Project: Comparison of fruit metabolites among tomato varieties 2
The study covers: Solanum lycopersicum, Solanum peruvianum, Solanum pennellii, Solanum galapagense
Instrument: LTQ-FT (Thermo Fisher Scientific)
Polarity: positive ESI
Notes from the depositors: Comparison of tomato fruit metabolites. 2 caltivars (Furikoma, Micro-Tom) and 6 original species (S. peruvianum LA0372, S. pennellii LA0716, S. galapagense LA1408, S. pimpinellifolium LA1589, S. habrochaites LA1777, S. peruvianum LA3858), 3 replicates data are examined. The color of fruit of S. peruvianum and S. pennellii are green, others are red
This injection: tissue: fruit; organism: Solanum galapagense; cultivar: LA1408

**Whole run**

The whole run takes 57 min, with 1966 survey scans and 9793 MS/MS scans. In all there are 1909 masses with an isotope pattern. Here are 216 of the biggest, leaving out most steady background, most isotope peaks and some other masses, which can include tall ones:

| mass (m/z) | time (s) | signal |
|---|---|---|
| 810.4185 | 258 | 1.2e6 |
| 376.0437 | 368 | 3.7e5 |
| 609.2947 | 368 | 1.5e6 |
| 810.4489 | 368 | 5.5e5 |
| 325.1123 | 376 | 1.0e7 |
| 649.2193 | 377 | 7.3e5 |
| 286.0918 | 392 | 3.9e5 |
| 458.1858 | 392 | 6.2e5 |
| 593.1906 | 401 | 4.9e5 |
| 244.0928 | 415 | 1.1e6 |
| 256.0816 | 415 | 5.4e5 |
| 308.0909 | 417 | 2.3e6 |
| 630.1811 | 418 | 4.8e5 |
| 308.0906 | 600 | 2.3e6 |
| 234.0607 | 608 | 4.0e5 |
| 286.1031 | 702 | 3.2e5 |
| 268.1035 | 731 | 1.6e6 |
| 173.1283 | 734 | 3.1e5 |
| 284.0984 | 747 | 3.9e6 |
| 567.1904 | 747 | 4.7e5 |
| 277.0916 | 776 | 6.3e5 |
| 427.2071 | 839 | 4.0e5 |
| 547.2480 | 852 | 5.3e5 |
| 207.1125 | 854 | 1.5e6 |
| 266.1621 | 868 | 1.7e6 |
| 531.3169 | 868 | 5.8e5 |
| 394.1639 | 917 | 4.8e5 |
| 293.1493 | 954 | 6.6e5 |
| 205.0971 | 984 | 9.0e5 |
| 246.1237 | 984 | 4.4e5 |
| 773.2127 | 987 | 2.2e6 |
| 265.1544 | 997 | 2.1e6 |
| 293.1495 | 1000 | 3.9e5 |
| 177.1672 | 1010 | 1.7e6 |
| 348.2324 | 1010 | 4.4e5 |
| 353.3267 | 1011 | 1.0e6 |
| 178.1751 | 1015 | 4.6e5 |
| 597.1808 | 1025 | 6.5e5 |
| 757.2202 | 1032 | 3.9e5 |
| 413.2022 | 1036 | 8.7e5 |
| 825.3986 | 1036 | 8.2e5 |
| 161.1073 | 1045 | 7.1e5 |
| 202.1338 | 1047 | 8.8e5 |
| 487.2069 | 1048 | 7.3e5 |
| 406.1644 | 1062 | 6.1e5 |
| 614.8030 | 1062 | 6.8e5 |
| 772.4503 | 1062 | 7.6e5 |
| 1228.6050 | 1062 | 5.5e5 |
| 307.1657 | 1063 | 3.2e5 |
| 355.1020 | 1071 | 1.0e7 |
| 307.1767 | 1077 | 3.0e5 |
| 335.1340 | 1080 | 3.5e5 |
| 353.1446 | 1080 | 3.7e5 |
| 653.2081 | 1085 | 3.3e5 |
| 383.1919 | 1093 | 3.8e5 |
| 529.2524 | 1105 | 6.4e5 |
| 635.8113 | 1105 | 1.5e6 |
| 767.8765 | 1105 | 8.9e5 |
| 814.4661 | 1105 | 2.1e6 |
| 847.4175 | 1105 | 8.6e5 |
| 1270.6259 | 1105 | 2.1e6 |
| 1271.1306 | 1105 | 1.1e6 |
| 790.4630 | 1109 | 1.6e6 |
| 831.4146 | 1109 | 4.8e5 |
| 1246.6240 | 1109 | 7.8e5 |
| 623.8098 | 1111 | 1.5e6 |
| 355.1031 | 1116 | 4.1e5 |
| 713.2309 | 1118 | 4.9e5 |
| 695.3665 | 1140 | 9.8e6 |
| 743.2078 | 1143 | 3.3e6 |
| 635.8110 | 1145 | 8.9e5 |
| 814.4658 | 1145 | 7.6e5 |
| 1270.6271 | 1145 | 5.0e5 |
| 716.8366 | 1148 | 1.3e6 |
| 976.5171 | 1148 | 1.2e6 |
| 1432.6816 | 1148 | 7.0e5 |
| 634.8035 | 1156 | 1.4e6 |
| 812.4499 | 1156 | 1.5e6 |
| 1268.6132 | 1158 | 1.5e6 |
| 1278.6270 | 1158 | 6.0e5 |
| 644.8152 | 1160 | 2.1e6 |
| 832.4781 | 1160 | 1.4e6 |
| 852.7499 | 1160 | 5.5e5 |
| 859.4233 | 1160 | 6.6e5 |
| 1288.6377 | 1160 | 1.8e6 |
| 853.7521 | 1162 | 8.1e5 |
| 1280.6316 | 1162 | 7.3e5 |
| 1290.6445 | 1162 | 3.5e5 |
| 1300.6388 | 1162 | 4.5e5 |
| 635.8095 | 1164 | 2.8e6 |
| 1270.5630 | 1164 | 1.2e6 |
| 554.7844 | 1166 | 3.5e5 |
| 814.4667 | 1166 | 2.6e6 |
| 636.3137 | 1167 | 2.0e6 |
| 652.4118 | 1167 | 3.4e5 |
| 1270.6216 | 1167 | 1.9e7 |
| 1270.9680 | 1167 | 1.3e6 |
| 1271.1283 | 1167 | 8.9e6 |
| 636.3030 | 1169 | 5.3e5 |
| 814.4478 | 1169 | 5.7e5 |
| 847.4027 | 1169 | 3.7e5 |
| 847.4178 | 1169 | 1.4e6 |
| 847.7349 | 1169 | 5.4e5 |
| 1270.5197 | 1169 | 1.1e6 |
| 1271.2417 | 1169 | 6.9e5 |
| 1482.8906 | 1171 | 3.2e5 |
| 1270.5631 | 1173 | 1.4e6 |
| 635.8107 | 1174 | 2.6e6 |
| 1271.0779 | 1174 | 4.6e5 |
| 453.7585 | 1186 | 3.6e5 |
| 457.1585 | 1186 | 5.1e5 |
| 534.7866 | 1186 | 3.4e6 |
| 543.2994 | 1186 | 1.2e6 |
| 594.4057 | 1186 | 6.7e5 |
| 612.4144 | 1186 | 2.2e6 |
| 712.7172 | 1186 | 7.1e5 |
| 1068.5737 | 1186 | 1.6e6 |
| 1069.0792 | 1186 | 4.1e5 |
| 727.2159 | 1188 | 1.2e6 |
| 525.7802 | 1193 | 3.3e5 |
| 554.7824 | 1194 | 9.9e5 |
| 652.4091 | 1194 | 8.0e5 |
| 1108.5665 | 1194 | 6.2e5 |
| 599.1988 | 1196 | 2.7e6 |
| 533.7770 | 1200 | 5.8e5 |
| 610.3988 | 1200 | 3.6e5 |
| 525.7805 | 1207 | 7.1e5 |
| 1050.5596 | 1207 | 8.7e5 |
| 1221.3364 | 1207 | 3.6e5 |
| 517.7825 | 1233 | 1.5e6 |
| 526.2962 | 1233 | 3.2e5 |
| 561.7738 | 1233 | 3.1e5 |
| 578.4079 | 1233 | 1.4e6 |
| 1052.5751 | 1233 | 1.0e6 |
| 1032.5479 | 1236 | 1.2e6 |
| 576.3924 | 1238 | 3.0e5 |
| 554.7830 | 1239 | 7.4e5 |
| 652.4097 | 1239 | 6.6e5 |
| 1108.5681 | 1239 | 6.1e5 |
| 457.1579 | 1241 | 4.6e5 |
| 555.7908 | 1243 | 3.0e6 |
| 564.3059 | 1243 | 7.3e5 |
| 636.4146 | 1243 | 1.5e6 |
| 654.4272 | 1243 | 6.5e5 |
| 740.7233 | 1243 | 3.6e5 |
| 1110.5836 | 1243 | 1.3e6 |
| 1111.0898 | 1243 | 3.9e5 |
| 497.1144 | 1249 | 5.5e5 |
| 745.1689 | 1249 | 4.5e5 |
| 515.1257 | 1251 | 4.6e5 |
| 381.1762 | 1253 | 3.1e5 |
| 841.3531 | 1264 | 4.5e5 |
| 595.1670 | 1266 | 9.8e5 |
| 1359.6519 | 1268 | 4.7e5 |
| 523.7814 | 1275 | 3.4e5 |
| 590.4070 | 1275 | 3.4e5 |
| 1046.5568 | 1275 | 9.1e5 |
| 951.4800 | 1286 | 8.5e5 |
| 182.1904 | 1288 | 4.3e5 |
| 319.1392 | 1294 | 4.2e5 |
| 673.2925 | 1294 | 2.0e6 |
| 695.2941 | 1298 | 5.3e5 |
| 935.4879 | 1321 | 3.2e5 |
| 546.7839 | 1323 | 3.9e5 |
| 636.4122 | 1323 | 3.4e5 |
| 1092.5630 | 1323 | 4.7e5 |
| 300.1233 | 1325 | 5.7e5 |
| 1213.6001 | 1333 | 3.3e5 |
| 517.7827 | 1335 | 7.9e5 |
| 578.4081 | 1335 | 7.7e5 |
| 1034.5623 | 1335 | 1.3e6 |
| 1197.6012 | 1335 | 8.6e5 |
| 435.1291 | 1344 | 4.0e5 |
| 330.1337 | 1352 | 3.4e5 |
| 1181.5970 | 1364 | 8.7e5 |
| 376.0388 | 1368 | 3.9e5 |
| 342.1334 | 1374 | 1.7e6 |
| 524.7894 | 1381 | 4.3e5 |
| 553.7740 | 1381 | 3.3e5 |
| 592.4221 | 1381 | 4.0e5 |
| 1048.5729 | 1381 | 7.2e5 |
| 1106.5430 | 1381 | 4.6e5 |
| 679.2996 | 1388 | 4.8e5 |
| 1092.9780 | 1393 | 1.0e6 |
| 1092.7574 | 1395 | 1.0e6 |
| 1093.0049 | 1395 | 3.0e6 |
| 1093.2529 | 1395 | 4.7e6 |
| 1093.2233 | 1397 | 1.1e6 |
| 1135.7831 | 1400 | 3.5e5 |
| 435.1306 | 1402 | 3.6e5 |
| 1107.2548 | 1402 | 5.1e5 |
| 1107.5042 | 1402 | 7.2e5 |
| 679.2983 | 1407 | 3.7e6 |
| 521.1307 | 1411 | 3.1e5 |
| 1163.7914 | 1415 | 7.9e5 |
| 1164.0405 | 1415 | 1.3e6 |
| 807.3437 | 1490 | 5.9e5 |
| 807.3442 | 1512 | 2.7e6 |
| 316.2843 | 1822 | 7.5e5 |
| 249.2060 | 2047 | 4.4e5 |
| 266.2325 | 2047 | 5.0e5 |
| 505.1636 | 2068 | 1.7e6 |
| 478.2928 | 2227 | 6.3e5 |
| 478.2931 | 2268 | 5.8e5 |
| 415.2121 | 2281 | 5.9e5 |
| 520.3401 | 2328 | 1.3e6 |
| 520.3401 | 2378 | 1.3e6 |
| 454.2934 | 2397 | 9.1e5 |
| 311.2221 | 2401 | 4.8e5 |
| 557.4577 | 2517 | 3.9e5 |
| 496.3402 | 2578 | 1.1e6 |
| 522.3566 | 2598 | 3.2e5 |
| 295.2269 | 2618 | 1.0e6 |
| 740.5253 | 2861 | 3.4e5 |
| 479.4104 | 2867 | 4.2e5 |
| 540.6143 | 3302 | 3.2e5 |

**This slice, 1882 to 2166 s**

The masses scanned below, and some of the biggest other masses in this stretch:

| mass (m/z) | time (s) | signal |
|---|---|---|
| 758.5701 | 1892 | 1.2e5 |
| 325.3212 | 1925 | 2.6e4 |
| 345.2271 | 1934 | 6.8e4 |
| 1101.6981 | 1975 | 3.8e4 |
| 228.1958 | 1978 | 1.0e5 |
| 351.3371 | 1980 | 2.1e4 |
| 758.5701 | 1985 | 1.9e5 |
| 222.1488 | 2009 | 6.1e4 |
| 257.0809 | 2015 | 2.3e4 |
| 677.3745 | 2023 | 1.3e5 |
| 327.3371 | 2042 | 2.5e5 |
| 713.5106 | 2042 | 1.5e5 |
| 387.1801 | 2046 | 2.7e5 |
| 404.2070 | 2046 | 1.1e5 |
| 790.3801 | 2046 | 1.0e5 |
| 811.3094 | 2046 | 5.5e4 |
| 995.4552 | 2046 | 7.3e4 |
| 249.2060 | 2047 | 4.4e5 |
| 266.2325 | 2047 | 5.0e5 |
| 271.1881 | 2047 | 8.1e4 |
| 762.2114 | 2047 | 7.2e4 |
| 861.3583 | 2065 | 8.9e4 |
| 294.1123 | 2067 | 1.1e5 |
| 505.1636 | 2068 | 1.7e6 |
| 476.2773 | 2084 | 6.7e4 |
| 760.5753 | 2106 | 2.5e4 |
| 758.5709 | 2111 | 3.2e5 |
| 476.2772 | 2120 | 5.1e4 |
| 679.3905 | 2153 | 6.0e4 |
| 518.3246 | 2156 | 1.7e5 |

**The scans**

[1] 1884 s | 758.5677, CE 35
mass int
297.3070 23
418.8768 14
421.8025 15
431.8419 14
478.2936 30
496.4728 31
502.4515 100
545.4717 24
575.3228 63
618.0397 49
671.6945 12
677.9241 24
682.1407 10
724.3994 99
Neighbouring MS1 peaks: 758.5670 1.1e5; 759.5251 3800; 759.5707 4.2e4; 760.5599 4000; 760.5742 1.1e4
Best ion formula, uncertain: C42H81NO8P+. A better scan would help confirm this. Some main peaks are unassigned, so the spectrum may be mixed.

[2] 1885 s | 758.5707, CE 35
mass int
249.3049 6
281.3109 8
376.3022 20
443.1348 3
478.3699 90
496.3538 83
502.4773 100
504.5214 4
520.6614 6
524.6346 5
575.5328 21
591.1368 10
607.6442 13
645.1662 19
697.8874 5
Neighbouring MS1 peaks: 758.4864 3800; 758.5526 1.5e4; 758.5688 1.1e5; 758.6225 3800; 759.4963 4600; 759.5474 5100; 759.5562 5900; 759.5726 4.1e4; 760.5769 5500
Ion C42H81NO8P+, likely [M+H]+ of C42H80NO8P; structure open. A better scan would help confirm this.

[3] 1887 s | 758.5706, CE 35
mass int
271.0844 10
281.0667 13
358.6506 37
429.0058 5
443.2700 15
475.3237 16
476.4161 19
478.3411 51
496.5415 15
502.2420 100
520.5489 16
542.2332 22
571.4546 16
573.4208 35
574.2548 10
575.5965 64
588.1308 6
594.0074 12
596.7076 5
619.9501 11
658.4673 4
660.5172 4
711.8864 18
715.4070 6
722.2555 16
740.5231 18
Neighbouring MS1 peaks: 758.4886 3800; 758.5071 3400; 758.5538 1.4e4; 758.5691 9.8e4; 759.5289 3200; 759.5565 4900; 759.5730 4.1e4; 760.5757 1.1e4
Best ion formula, uncertain: C42H81NO8P+. A better scan would help confirm this. Some main peaks are unassigned, so the spectrum may be mixed.

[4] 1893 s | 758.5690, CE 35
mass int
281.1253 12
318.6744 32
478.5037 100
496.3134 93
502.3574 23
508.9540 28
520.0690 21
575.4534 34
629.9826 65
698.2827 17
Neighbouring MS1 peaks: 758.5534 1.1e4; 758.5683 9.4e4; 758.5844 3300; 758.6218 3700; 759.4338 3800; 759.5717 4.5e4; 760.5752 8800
Best ion formula, uncertain: C42H81NO8P+.

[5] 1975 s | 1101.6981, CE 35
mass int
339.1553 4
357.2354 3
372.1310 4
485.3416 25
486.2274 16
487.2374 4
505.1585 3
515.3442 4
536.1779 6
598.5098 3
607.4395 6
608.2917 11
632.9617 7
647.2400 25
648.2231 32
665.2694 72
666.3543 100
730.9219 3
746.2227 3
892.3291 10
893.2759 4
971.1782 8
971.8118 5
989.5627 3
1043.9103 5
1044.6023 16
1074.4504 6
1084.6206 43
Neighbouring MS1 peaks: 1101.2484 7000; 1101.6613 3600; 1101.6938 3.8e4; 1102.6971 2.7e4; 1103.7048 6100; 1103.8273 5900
Tentatively Aureobasidin A, CCC(C)C1NC(=O)C2CCCN2C(=O)C(Cc2ccccc2)N(C)C(=O)C(Cc2ccccc2)NC(=O)C(C(C)C)N(C)C(=O)C(C(C)CC)OC(=O)C(C(C)(C)O)N(C)C(=O)C(CC(C)C)NC(=O)C(C(C)C)N(C)C1=O or a related isomer (C60H92N8O11, [M+H]+).

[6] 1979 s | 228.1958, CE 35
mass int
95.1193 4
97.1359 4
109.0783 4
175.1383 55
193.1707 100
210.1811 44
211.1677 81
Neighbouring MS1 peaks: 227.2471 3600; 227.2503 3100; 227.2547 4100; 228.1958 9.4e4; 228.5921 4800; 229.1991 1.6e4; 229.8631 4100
Precursor loses NH3 to 211.1677. Composition C13H26NO2+; not identified further. A better scan would help confirm this. Some main peaks are unassigned, so the spectrum may be mixed.

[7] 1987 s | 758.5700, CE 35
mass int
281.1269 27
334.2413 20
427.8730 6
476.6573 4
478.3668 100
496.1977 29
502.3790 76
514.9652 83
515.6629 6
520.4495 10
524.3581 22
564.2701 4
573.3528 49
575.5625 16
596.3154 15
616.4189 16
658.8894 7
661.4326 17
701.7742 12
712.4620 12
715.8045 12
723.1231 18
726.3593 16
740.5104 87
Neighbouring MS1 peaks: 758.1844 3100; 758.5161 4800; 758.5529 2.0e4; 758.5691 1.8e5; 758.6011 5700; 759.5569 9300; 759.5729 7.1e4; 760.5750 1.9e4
Best ion formula, uncertain: C42H81NO8P+. A better scan would help confirm this.

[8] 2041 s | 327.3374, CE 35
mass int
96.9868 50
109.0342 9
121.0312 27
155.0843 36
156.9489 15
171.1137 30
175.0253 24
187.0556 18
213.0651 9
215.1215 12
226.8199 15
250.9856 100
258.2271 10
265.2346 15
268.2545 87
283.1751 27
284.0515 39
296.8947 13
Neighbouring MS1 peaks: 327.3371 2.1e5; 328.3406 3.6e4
Best ion formula, uncertain: C20H43N2O+. A better scan would help confirm this. Some main peaks are unassigned, so the spectrum may be mixed.

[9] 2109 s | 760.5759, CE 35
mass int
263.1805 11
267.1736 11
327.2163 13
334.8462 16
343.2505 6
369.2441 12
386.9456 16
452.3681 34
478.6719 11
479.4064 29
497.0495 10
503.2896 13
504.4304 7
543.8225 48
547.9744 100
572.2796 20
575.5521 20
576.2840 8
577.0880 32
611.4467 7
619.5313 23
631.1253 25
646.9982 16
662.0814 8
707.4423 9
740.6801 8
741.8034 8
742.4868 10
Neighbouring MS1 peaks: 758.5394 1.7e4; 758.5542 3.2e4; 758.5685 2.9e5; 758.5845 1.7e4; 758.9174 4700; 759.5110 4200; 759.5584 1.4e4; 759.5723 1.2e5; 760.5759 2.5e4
Best ion formula, uncertain: C42H81NO8P+. What was isolated is the M+2 isotope of that ion.

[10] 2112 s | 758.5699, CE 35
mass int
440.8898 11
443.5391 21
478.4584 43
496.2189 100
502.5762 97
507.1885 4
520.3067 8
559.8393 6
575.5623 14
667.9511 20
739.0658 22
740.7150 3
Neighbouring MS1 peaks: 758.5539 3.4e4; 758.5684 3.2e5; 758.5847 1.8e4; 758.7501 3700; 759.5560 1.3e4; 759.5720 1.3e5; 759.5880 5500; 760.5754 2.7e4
Best ion formula, uncertain: C42H81NO8P+. A better scan would help confirm this.

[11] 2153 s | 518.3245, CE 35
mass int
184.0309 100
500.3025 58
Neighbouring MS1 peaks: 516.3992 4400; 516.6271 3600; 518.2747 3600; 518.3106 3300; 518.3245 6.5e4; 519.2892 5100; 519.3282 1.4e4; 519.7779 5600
Tentatively the lipid LPC 18:3 (C26H48NO7P, [M+H]+). A better scan would help confirm this.

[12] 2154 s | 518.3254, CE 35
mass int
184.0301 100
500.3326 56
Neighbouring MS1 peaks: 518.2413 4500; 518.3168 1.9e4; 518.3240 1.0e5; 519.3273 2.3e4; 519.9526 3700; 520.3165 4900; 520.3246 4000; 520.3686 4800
Best ion formula, uncertain: C26H49NO7P+. A better scan would help confirm this.

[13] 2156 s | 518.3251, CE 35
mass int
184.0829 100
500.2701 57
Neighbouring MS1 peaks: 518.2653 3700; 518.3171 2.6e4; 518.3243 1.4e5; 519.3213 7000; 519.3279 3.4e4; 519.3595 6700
Best ion formula, uncertain: C26H49NO7P+. A better scan would help confirm this.

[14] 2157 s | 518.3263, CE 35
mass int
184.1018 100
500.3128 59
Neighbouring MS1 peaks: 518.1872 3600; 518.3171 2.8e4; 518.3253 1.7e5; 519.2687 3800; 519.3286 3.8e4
Precursor loses H2O to 500.3128. Best ion formula, uncertain: C26H49NO7P+. A better scan would help confirm this.

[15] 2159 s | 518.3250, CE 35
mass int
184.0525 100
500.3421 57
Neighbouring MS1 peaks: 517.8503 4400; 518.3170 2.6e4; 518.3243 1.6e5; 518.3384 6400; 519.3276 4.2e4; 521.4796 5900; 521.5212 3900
Composition C26H49NO7P+; not identified further. A better scan would help confirm this.

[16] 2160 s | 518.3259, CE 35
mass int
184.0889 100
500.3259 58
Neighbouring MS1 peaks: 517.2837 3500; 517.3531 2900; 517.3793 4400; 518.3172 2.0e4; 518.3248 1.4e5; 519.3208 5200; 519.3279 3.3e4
Best ion formula, uncertain: C26H49NO7P+. A better scan would help confirm this.

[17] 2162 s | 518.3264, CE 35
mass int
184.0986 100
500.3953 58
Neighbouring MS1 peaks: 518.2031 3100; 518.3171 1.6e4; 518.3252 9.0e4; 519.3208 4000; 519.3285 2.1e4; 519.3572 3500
Tentatively the lipid LPC 18:3 (C26H48NO7P, [M+H]+). A better scan would help confirm this.

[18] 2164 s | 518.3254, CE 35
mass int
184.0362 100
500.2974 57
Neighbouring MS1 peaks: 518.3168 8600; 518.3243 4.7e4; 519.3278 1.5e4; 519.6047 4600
Tentatively the lipid LPC 18:3 (C26H48NO7P, [M+H]+). A better scan would help confirm this.

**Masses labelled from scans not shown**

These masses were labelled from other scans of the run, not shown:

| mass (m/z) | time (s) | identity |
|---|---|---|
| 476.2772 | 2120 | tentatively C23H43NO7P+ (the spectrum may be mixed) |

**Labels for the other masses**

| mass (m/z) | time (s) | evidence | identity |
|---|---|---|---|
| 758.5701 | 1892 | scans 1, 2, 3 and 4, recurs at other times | probably C42H80NO8P [M+H]+ (perhaps background, or a peak's tail) |
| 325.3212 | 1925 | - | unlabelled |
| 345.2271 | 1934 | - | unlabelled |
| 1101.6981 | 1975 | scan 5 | tentatively Aureobasidin A or an isomer, C60H92N8O11 [M+H]+ |
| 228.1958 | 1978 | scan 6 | probably C13H26NO2+ (the spectrum may be mixed) |
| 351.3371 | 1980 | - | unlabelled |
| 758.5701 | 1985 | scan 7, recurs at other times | tentatively C42H81NO8P+ (perhaps background, or a peak's tail) |
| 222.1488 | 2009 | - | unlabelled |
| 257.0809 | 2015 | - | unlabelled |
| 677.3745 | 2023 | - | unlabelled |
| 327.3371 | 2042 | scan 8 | tentatively C20H43N2O+ (the spectrum may be mixed) |
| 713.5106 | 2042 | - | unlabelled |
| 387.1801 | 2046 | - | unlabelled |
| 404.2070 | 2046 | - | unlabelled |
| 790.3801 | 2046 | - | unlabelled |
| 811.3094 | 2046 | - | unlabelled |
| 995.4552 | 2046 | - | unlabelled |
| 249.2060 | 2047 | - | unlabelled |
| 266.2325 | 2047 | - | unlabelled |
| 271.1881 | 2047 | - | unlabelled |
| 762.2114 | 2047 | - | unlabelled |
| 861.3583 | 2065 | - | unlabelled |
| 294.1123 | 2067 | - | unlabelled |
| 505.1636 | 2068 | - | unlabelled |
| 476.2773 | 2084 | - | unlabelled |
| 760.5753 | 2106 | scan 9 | perhaps an isotope peak of C42H81NO8P+ |
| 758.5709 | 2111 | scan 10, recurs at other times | tentatively C42H81NO8P+ (perhaps background, or a peak's tail) |
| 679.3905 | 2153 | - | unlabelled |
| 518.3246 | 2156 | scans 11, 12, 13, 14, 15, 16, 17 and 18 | tentatively LPC 18:3, C26H48NO7P [M+H]+ |